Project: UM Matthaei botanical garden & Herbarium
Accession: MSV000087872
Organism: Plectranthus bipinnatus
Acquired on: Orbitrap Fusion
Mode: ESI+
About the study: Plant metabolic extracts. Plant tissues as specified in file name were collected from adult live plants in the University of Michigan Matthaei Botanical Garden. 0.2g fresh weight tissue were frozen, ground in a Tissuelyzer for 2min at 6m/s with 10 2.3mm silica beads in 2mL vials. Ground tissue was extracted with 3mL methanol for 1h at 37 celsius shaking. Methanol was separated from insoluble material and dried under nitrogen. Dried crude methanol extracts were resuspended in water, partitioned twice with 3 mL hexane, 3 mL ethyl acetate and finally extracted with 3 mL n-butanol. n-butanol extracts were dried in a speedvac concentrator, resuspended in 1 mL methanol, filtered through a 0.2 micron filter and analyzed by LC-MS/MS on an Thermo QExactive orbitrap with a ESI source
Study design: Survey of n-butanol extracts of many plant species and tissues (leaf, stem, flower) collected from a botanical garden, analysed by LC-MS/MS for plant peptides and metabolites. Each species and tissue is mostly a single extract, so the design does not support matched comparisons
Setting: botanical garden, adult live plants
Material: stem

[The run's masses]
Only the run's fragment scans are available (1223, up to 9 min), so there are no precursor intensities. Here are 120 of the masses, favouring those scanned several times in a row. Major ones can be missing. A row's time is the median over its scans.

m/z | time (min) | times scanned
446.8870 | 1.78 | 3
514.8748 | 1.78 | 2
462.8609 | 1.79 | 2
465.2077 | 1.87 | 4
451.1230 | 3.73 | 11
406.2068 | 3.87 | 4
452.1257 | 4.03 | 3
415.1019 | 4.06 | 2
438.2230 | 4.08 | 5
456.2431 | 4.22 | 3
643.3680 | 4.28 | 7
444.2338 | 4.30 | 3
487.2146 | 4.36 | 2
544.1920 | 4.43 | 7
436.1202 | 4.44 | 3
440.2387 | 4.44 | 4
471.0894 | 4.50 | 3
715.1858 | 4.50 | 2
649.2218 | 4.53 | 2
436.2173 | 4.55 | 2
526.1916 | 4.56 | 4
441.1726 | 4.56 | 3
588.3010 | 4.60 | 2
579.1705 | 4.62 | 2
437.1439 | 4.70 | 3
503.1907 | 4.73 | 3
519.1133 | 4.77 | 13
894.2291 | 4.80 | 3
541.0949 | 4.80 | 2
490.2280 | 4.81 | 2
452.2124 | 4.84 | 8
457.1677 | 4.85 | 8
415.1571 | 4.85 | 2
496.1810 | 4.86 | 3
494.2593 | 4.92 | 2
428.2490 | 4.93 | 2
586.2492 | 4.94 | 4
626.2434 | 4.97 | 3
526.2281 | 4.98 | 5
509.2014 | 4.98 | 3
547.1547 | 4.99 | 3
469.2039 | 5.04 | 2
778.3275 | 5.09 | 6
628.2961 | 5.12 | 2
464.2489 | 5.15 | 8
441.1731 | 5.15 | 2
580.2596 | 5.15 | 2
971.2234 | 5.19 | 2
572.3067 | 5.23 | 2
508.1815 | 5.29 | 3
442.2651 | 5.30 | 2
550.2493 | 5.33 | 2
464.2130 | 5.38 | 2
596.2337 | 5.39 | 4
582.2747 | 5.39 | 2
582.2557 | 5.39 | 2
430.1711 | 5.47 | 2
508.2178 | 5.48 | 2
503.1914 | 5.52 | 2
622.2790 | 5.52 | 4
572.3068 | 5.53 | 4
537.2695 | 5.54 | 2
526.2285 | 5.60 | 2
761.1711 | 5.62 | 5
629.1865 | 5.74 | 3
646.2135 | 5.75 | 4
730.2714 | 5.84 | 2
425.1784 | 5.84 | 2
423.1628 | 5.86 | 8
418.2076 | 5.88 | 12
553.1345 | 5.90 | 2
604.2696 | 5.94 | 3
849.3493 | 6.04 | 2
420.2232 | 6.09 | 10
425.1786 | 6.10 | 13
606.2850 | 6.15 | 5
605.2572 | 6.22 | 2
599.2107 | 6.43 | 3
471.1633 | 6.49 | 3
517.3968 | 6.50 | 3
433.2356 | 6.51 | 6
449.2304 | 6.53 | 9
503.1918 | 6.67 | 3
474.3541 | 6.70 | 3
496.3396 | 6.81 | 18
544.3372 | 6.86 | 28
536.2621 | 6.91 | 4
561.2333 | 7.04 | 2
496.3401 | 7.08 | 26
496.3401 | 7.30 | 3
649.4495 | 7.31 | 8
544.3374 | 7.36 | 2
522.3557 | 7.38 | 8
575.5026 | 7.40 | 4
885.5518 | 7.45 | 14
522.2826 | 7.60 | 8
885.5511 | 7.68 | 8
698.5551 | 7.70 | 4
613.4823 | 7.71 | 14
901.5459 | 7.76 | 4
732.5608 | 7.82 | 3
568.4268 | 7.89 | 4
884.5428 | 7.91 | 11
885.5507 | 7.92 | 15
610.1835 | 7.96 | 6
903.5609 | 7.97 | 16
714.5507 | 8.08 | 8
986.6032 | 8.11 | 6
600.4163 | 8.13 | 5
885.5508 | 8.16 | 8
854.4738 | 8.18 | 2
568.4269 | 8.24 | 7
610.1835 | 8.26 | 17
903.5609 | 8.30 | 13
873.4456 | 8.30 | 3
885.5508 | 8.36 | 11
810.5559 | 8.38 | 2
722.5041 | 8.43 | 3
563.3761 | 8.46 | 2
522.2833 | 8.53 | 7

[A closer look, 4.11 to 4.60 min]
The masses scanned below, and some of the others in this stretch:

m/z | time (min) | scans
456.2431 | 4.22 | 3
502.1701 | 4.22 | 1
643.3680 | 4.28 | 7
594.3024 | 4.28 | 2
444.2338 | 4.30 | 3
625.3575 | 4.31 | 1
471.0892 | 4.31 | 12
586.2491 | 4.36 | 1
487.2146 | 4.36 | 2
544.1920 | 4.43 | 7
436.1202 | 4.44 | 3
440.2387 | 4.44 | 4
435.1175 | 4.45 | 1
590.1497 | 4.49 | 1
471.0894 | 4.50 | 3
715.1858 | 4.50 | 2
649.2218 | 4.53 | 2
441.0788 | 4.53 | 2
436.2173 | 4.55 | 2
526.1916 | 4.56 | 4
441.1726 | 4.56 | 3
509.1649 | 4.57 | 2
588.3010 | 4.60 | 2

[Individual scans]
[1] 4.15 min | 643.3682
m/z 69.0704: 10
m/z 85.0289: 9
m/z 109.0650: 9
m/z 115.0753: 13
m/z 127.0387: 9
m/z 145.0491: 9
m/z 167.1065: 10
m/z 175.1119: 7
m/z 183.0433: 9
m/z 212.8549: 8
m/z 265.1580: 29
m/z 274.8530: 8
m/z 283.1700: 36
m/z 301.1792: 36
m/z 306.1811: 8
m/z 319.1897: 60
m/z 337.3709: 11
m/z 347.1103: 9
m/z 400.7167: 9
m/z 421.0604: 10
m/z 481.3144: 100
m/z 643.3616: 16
C33H55O12+; most likely C33H54O12 as [M+H]+. No structure assigned. Class: Steroids and steroid derivatives.
Peak formulas, by exact mass:
m/z 69.0704 C5H9+
m/z 85.0289 C4H5O2+
m/z 109.0650 C7H9O+
m/z 115.0753 C6H11O2+
m/z 127.0387 C6H7O3+
m/z 145.0491 C6H9O4+
m/z 167.1065 C10H15O2+
m/z 175.1119 C12H15O+
m/z 183.0433 C12H7O2+
m/z 265.1580 C19H21O+
m/z 283.1700 C19H23O2+
m/z 301.1792 C19H25O3+
m/z 319.1897 C19H27O4+
m/z 481.3144 C27H45O7+
m/z 643.3616 C33H55O12+ precursor

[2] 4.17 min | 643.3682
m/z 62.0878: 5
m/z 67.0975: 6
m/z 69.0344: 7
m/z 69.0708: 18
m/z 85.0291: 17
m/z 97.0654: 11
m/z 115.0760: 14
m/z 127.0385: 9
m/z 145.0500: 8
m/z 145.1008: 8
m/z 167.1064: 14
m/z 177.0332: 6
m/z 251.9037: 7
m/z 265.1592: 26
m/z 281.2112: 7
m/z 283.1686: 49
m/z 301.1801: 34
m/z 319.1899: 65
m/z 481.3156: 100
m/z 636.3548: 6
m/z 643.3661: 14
C33H55O12+; most likely C33H54O12 as [M+H]+. No structure assigned. Class: Steroids and steroid derivatives.
Peak formulas, by exact mass:
m/z 69.0344 C4H5O+
m/z 69.0708 C5H9+
m/z 85.0291 C4H5O2+
m/z 97.0654 C6H9O+
m/z 115.0760 C6H11O2+
m/z 127.0385 C6H7O3+
m/z 145.0500 C6H9O4+
m/z 145.1008 C11H13+
m/z 167.1064 C10H15O2+
m/z 265.1592 C19H21O+
m/z 281.2112 C17H29O3+
m/z 283.1686 C19H23O2+
m/z 301.1801 C19H25O3+
m/z 319.1899 C19H27O4+
m/z 481.3156 C27H45O7+
m/z 643.3661 C33H55O12+ precursor

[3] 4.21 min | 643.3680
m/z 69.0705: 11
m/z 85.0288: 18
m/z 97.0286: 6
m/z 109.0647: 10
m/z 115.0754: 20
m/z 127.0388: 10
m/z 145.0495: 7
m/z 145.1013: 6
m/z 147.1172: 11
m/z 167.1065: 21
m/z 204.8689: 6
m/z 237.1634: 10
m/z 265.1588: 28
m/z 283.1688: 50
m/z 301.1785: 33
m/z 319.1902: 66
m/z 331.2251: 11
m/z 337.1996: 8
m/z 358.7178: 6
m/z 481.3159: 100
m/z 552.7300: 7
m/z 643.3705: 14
C33H55O12+; most likely C33H54O12 as [M+H]+. No structure assigned. Class: Steroids and steroid derivatives.
Peak formulas, by exact mass:
m/z 69.0705 C5H9+
m/z 85.0288 C4H5O2+
m/z 97.0286 C5H5O2+
m/z 109.0647 C7H9O+
m/z 115.0754 C6H11O2+
m/z 127.0388 C6H7O3+
m/z 145.0495 C6H9O4+
m/z 145.1013 C11H13+
m/z 147.1172 C11H15+
m/z 167.1065 C10H15O2+
m/z 237.1634 C18H21+
m/z 265.1588 C19H21O+
m/z 283.1688 C19H23O2+
m/z 319.1902 C19H27O4+
m/z 481.3159 C27H45O7+
m/z 643.3705 C33H55O12+ precursor

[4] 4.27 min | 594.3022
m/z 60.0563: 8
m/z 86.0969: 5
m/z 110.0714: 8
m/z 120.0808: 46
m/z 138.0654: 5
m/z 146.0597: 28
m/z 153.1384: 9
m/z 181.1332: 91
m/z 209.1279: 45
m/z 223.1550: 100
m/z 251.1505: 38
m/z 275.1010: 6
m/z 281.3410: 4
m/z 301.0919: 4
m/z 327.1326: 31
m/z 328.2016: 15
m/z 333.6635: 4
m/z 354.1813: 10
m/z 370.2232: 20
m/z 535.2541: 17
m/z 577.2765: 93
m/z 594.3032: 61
Ion formula probably C27H46NO13+. What was isolated is the M+2 isotope of that ion.

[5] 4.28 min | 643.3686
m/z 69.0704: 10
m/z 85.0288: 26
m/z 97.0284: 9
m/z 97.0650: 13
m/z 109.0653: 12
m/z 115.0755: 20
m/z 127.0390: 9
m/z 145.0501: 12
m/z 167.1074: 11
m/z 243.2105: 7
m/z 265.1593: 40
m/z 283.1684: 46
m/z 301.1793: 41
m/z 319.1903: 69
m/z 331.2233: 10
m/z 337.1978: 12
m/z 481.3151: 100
C33H55O12+; most likely C33H54O12 as [M+H]+. No structure assigned. Class: Steroids and steroid derivatives.
Peak formulas, by exact mass:
m/z 69.0704 C5H9+
m/z 85.0288 C4H5O2+
m/z 97.0284 C5H5O2+
m/z 97.0650 C6H9O+
m/z 109.0653 C7H9O+
m/z 115.0755 C6H11O2+
m/z 127.0390 C6H7O3+
m/z 145.0501 C6H9O4+
m/z 167.1074 C10H15O2+
m/z 243.2105 C18H27+
m/z 265.1593 C19H21O+
m/z 283.1684 C19H23O2+
m/z 301.1793 C19H25O3+
m/z 319.1903 C19H27O4+
m/z 481.3151 C27H45O7+

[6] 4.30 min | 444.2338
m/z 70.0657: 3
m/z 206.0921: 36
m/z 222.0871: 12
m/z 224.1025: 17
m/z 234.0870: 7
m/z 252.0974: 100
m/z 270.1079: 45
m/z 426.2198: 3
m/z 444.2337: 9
C20H34N3O8+; most likely C20H33N3O8 as [M+H]+. No structure assigned.
Peak formulas, by exact mass:
m/z 206.0921 C10H12N3O2+
m/z 222.0871 C10H12N3O3+
m/z 224.1025 C10H14N3O3+
m/z 234.0870 C11H12N3O3+
m/z 252.0974 C11H14N3O4+
m/z 270.1079 C11H16N3O5+
m/z 444.2337 C20H34N3O8+ precursor

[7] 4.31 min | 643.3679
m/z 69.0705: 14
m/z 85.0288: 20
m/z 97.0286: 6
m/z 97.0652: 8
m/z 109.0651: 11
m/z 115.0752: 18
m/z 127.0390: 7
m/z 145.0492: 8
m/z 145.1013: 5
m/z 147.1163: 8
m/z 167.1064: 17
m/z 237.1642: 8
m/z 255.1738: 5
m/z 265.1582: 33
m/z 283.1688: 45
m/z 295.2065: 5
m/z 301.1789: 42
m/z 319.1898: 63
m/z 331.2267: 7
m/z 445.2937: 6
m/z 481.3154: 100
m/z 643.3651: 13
C33H55O12+; most likely C33H54O12 as [M+H]+. No structure assigned. Class: Steroids and steroid derivatives.
Peak formulas, by exact mass:
m/z 69.0705 C5H9+
m/z 85.0288 C4H5O2+
m/z 97.0286 C5H5O2+
m/z 97.0652 C6H9O+
m/z 109.0651 C7H9O+
m/z 115.0752 C6H11O2+
m/z 127.0390 C6H7O3+
m/z 145.0492 C6H9O4+
m/z 145.1013 C11H13+
m/z 147.1163 C11H15+
m/z 167.1064 C10H15O2+
m/z 237.1642 C18H21+
m/z 255.1738 C18H23O+
m/z 265.1582 C19H21O+
m/z 283.1688 C19H23O2+
m/z 301.1789 C19H25O3+
m/z 319.1898 C19H27O4+
m/z 331.2267 C21H31O3+
m/z 445.2937 C27H41O5+
m/z 481.3154 C27H45O7+
m/z 643.3651 C33H55O12+ precursor

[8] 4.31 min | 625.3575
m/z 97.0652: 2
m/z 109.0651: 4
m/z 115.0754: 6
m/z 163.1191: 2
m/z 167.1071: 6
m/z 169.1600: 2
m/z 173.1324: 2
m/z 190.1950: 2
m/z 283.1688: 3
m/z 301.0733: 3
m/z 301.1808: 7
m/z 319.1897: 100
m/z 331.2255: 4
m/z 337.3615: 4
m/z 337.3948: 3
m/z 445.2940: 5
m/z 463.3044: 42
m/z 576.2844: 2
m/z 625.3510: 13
C33H53O11+; most likely C33H52O11 as [M+H]+. No structure assigned. Class: Steroids and steroid derivatives.
Peak formulas, by exact mass:
m/z 109.0651 C7H9O+
m/z 115.0754 C6H11O2+
m/z 167.1071 C10H15O2+
m/z 319.1897 C19H27O4+
m/z 445.2940 C27H41O5+
m/z 463.3044 C27H43O6+
m/z 625.3510 C33H53O11+ precursor

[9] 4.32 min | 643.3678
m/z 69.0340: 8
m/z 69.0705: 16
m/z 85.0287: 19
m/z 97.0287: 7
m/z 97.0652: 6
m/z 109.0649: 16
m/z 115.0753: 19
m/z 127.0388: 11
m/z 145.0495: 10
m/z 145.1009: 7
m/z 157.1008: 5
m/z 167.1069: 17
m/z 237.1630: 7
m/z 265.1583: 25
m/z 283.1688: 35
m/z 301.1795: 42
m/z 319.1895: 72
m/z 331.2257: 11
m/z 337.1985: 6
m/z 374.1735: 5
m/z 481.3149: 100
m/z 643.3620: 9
C33H55O12+; most likely C33H54O12 as [M+H]+. No structure assigned. Class: Steroids and steroid derivatives.
Peak formulas, by exact mass:
m/z 69.0340 C4H5O+
m/z 69.0705 C5H9+
m/z 85.0287 C4H5O2+
m/z 97.0287 C5H5O2+
m/z 97.0652 C6H9O+
m/z 109.0649 C7H9O+
m/z 115.0753 C6H11O2+
m/z 127.0388 C6H7O3+
m/z 145.0495 C6H9O4+
m/z 145.1009 C11H13+
m/z 157.1008 C12H13+
m/z 167.1069 C10H15O2+
m/z 237.1630 C18H21+
m/z 265.1583 C19H21O+
m/z 283.1688 C19H23O2+
m/z 301.1795 C19H25O3+
m/z 319.1895 C19H27O4+
m/z 331.2257 C21H31O3+
m/z 481.3149 C27H45O7+
m/z 643.3620 C33H55O12+ precursor

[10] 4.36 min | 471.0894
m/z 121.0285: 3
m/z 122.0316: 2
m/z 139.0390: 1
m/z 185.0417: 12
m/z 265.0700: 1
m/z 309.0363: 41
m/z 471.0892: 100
C21H20NaO11+; most likely C21H20O11 as [M+Na]+. No structure assigned.
Ranked candidates for C21H20O11 [M+Na]+:
Maritimetin-6-O-glucoside, O=C1C(=Cc2ccc(O)c(O)c2)Oc2c1ccc(OC1OC(CO)C(O)C(O)C1O)c2O (16%)
O=C1C(=Cc2ccc(O)c(O)c2)Oc2cc(O)cc(OC3OC(CO)C(O)C(O)C3O)c21 (3%)
not listed (81%)
Peak formulas, by exact mass:
m/z 121.0285 C7H5O2+
m/z 185.0417 C6H10NaO5+
m/z 309.0363 C15H10NaO6+
m/z 471.0892 C21H20NaO11+ precursor

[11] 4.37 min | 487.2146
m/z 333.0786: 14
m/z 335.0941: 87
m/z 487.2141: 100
The ion is C21H36NaO11+.
Ranked candidates for C21H36O11 [M+Na]+:
C=CC(C)(CCC=C(C)CO)OC1OC(COC2OCC(O)C(O)C2O)C(O)C(O)C1O (23%)
C=CC(C)(CCC=C(C)CO)OC1OC(COC2OCC(O)(CO)C2O)C(O)C(O)C1O (4%)
not listed (73%)
Peak formulas, by exact mass:
m/z 333.0786 C11H18NaO10+
m/z 335.0941 C11H20NaO10+
m/z 487.2141 C21H36NaO11+ precursor

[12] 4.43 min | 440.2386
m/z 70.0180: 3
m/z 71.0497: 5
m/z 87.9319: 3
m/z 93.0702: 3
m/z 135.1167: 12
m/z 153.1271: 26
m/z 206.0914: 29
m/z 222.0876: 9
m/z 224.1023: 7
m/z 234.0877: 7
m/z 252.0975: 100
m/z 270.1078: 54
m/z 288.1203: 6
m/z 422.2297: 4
Ion formula probably C21H34N3O7+.
Peak formulas, by exact mass:
m/z 71.0497 C4H7O+
m/z 135.1167 C10H15+
m/z 153.1271 C10H17O+
m/z 206.0914 C10H12N3O2+
m/z 222.0876 C10H12N3O3+
m/z 224.1023 C10H14N3O3+
m/z 234.0877 C11H12N3O3+
m/z 252.0975 C11H14N3O4+
m/z 270.1078 C11H16N3O5+

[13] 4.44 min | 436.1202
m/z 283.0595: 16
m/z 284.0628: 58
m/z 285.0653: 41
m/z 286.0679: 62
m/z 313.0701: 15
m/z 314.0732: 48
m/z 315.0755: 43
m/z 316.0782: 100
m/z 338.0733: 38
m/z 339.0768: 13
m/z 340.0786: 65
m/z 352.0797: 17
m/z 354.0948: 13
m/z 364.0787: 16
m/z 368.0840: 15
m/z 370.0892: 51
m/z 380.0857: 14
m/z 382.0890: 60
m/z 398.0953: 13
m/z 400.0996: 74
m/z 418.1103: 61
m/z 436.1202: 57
Likely iron adduct ion: FeC17H32O7S+.

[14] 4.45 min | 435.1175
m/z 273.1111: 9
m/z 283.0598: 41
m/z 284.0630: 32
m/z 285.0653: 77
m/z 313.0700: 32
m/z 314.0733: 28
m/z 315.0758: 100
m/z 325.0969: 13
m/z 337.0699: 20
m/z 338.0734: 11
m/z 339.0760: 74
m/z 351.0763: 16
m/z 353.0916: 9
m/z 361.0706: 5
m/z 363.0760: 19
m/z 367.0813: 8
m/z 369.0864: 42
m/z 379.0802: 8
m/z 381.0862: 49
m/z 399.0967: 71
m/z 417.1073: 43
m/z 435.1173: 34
Ranked ion formulas (unconfirmed): C15H23N4O9S+, score 0.52; C23H19N2O7+, score 0.27. Top candidate: [M+H]+ of C15H22N4O9S. Assuming C15H23N4O9S+: fragment formulas: 417.1073 C15H21N4O8S+, 399.0967 C15H19N4O7S+, 381.0862 C15H17N4O6S+, 379.0802 C13H19N2O9S+, 369.0864 C14H17N4O6S+, 367.0813 C12H19N2O9S+, 363.0760 C15H15N4O5S+, 361.0706 C13H17N2O8S+, 353.0916 C14H17N4O5S+, 351.0763 C14H15N4O5S+, 339.0760 C13H15N4O5S+, 337.0699 C11H17N2O8S+, 325.0969 C13H17N4O4S+, 315.0758 C11H15N4O5S+, 313.0700 C9H17N2O8S+, 285.0653 C10H13N4O4S+, 283.0598 C8H15N2O7S+. Neutral losses: H2O to 417.1073, 2 H2O to 399.0967, 3 H2O to 381.0862.

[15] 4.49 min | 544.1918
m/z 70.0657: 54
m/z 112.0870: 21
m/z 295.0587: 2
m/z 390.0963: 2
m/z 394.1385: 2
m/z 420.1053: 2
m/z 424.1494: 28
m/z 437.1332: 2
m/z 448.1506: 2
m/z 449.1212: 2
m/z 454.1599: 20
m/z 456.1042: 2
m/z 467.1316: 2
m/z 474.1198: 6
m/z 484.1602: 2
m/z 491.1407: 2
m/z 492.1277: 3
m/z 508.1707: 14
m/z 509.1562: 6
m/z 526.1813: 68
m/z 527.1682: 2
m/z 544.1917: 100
Neutral losses: H2O to 526.1813, 2 H2O to 508.1707. Small ions: 112.0870 C5H10N3+.

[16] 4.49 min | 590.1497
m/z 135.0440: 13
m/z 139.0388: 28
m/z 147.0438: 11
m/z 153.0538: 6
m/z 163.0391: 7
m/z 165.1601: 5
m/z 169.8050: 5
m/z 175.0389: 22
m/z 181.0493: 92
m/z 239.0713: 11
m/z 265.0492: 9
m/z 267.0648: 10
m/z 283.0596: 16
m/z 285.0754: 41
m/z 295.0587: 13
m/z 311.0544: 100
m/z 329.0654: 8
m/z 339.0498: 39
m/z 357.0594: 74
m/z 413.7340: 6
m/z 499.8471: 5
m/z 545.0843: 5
Tentatively O=C(C=CC1=CC(C(=O)O)C(c2ccc(O)c(O)c2)C(C(=O)O)C1C(=O)O)OC(Cc1ccc(O)c(O)c1)C(=O)O (C27H24O14, [M+NH4]+).
Ranked candidates for C27H24O14 [M+NH4]+:
O=C(C=CC1=CC(C(=O)O)C(c2ccc(O)c(O)c2)C(C(=O)O)C1C(=O)O)OC(Cc1ccc(O)c(O)c1)C(=O)O (54%)
not listed (46%)
Peak formulas, by exact mass:
m/z 135.0440 C8H7O2+
m/z 139.0388 C7H7O3+
m/z 147.0438 C9H7O2+
m/z 153.0538 C8H9O3+
m/z 163.0391 C9H7O3+
m/z 175.0389 C10H7O3+
m/z 181.0493 C9H9O4+
m/z 265.0492 C16H9O4+
m/z 267.0648 C16H11O4+
m/z 283.0596 C16H11O5+
m/z 285.0754 C16H13O5+
m/z 311.0544 C17H11O6+
m/z 329.0654 C17H13O7+
m/z 339.0498 C18H11O7+
m/z 357.0594 C18H13O8+

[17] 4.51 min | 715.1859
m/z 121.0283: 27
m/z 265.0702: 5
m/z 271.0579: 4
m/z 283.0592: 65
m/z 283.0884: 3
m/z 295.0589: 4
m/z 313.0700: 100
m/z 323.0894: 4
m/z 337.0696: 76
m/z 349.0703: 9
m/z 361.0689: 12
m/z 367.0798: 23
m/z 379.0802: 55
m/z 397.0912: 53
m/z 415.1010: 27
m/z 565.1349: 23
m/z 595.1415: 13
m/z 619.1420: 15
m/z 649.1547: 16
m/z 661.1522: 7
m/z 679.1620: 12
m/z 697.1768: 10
C34H35O17+; most likely C34H34O17 as [M+H]+. No structure assigned. Class: Flavonoids.
Ranked candidates for C34H34O17 [M+H]+:
O=C(OCC1OC(OC2C(c3c(O)cc4oc(-c5ccc(O)cc5)cc(=O)c4c3O)OC(CO)C(O)C2O)C(O)C(O)C1O)c1ccc(O)cc1 (in silico) (15%)
O=C(OCC1OC(Oc2cc3oc(-c4ccc(O)cc4)cc(=O)c3c(O)c2C2OC(CO)C(O)C(O)C2O)C(O)C(O)C1O)c1ccc(O)cc1 (in silico) (6%)
not listed (79%)
Peak formulas, by exact mass:
m/z 121.0283 C7H5O2+
m/z 265.0702 C13H13O6+
m/z 283.0592 C16H11O5+
m/z 295.0589 C17H11O5+
m/z 313.0700 C17H13O6+
m/z 337.0696 C19H13O6+
m/z 349.0703 C20H13O6+
m/z 379.0802 C21H15O7+
m/z 397.0912 C21H17O8+
m/z 415.1010 C21H19O9+
m/z 565.1349 C29H25O12+
m/z 649.1547 C33H29O14+
m/z 697.1768 C34H33O16+ (H2O lost)

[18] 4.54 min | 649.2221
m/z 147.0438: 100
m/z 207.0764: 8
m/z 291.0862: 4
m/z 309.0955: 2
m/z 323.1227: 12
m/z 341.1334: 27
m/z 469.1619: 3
Ion formula probably C28H38N2NaO14+. This ion alone may not settle the call.
Peak formulas, by exact mass:
m/z 147.0438 C9H7O2+
m/z 207.0764 C10H11N2O3+
m/z 291.0862 C15H15O6+
m/z 323.1227 C15H19N2O6+
m/z 341.1334 C15H21N2O7+

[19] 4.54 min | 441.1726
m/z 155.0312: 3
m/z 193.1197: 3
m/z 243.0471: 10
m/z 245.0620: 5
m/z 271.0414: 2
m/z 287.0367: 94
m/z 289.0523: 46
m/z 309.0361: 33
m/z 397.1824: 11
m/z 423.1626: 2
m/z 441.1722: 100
C19H30NaO10+; most likely C19H30O10 as [M+Na]+. No structure assigned.
Peak formulas, by exact mass:
m/z 243.0471 C8H12NaO7+
m/z 287.0367 C9H12NaO9+
m/z 289.0523 C9H14NaO9+
m/z 397.1824 C18H30NaO8+ (CO2 lost)
m/z 441.1722 C19H30NaO10+ precursor

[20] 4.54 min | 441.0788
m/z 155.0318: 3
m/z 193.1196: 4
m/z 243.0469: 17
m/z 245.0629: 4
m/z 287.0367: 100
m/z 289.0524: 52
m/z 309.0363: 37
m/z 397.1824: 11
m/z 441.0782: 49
Likely Juglanin, O=c1c(OC2OC(CO)C(O)C2O)c(-c2ccc(O)cc2)oc2cc(O)cc(O)c12 or a close isomer (C20H18O10, [M+Na]+).
Ranked candidates for C20H18O10 [M+Na]+:
Juglanin, O=c1c(OC2OC(CO)C(O)C2O)c(-c2ccc(O)cc2)oc2cc(O)cc(O)c12 (17%)
not listed (83%)
Peak formulas, by exact mass:
m/z 243.0469 C8H12NaO7+
m/z 287.0367 C9H12NaO9+
m/z 309.0363 C15H10NaO6+
m/z 441.0782 C20H18NaO10+ precursor

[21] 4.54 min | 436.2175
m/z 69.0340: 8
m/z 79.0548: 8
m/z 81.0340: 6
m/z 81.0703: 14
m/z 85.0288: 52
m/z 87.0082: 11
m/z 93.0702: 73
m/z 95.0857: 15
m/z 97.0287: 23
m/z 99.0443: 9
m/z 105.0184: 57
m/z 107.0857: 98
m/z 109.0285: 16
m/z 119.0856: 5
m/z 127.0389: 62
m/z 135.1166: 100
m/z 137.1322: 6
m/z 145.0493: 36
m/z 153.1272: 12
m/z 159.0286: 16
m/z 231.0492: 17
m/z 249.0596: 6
Elutes with scan 19, and together they fit one molecule, C19H30O10, as [M+Na]+ there and [M+NH4]+ here. So this ion is probably C19H34NO10+.
Peak formulas, by exact mass:
m/z 69.0340 C4H5O+
m/z 79.0548 C6H7+
m/z 81.0340 C5H5O+
m/z 81.0703 C6H9+
m/z 85.0288 C4H5O2+
m/z 93.0702 C7H9+
m/z 95.0857 C7H11+
m/z 97.0287 C5H5O2+
m/z 107.0857 C8H11+
m/z 109.0285 C6H5O2+
m/z 119.0856 C9H11+
m/z 127.0389 C6H7O3+
m/z 135.1166 C10H15+
m/z 137.1322 C10H17+
m/z 145.0493 C6H9O4+
m/z 153.1272 C10H17O+
m/z 159.0286 C6H7O5+
m/z 231.0492 C9H11O7+
m/z 249.0596 C9H13O8+

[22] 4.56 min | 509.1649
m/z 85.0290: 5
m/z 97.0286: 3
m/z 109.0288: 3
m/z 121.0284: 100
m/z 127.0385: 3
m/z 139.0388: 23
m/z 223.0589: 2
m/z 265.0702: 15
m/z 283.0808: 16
The ion is C24H29O12+.
Peak formulas, by exact mass:
m/z 85.0290 C4H5O2+
m/z 121.0284 C7H5O2+
m/z 139.0388 C7H7O3+
m/z 265.0702 C13H13O6+
m/z 283.0808 C13H15O7+

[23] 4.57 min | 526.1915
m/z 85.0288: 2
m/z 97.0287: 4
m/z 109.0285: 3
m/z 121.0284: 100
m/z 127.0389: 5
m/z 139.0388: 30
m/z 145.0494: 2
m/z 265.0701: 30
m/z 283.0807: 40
Level 3: related to the [M+NH4]+ ion of GG-DMC, COc1cc(C2OC3C(OC2CO)OC(COC(=O)c2cc(O)c(O)c(O)c2)C(O)C3O)cc(OC)c1O, with -O2 (-31.9898 Da). (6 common, 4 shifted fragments) That gives C24H28O12 ([M+NH4]+). Suggests two oxygens fewer. The formula is firmer than the structure.
Peak formulas, by exact mass:
m/z 85.0288 C4H5O2+
m/z 97.0287 C5H5O2+
m/z 109.0285 C6H5O2+
m/z 121.0284 C7H5O2+
m/z 127.0389 C6H7O3+
m/z 139.0388 C7H7O3+
m/z 145.0494 C6H9O4+
m/z 265.0701 C13H13O6+
m/z 283.0807 C13H15O7+

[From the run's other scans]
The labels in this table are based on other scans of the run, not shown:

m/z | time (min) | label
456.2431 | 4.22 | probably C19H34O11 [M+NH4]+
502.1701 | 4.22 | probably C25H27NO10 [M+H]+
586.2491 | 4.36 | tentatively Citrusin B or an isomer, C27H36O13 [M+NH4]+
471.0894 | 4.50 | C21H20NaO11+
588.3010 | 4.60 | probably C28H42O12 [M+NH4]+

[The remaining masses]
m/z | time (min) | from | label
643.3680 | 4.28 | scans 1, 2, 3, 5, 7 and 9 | probably C33H54O12 [M+H]+
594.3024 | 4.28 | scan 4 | perhaps an isotope peak of C27H46NO13+
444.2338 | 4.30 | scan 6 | probably C20H33N3O8 [M+H]+
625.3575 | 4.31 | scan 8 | probably C33H52O11 [M+H]+
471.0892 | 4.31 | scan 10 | probably C21H20O11 [M+Na]+
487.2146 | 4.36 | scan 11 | C21H36NaO11+
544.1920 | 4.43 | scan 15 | unassigned
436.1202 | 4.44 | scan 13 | probably an iron adduct ion
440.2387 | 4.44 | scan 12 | tentatively C21H34N3O7+
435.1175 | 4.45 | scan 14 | unassigned
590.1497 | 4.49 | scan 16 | tentatively O=C(C=CC1=CC(C(=O)O)C(c2ccc(O)c(O)c2)C(C(=O)O)C1C(=O)O)OC(Cc1ccc(O)c(O)c1)C(=O)O, C27H24O14 [M+NH4]+
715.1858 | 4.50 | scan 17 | probably C34H34O17 [M+H]+
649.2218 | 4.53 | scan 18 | tentatively C28H38N2NaO14+
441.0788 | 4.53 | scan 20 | likely Juglanin or an isomer, C20H18O10 [M+Na]+
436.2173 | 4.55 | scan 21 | probably C19H30O10 [M+NH4]+
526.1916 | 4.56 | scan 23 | probably C24H28O12 [M+NH4]+
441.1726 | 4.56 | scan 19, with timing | probably [M+Na]+ of the molecule that gives 436.2173 (C19H30O10)
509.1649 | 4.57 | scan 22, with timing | probably [M+H]+ of the molecule that gives 526.1916 (C24H28O12)

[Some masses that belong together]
- At 4.55 min, 2 masses probably come from one molecule, C19H30O10: 436.2173 [M+NH4]+ and 441.1726 [M+Na]+.
- At 4.56 min, 2 masses probably come from one molecule, C24H28O12: 526.1916 [M+NH4]+ and 509.1649 [M+H]+.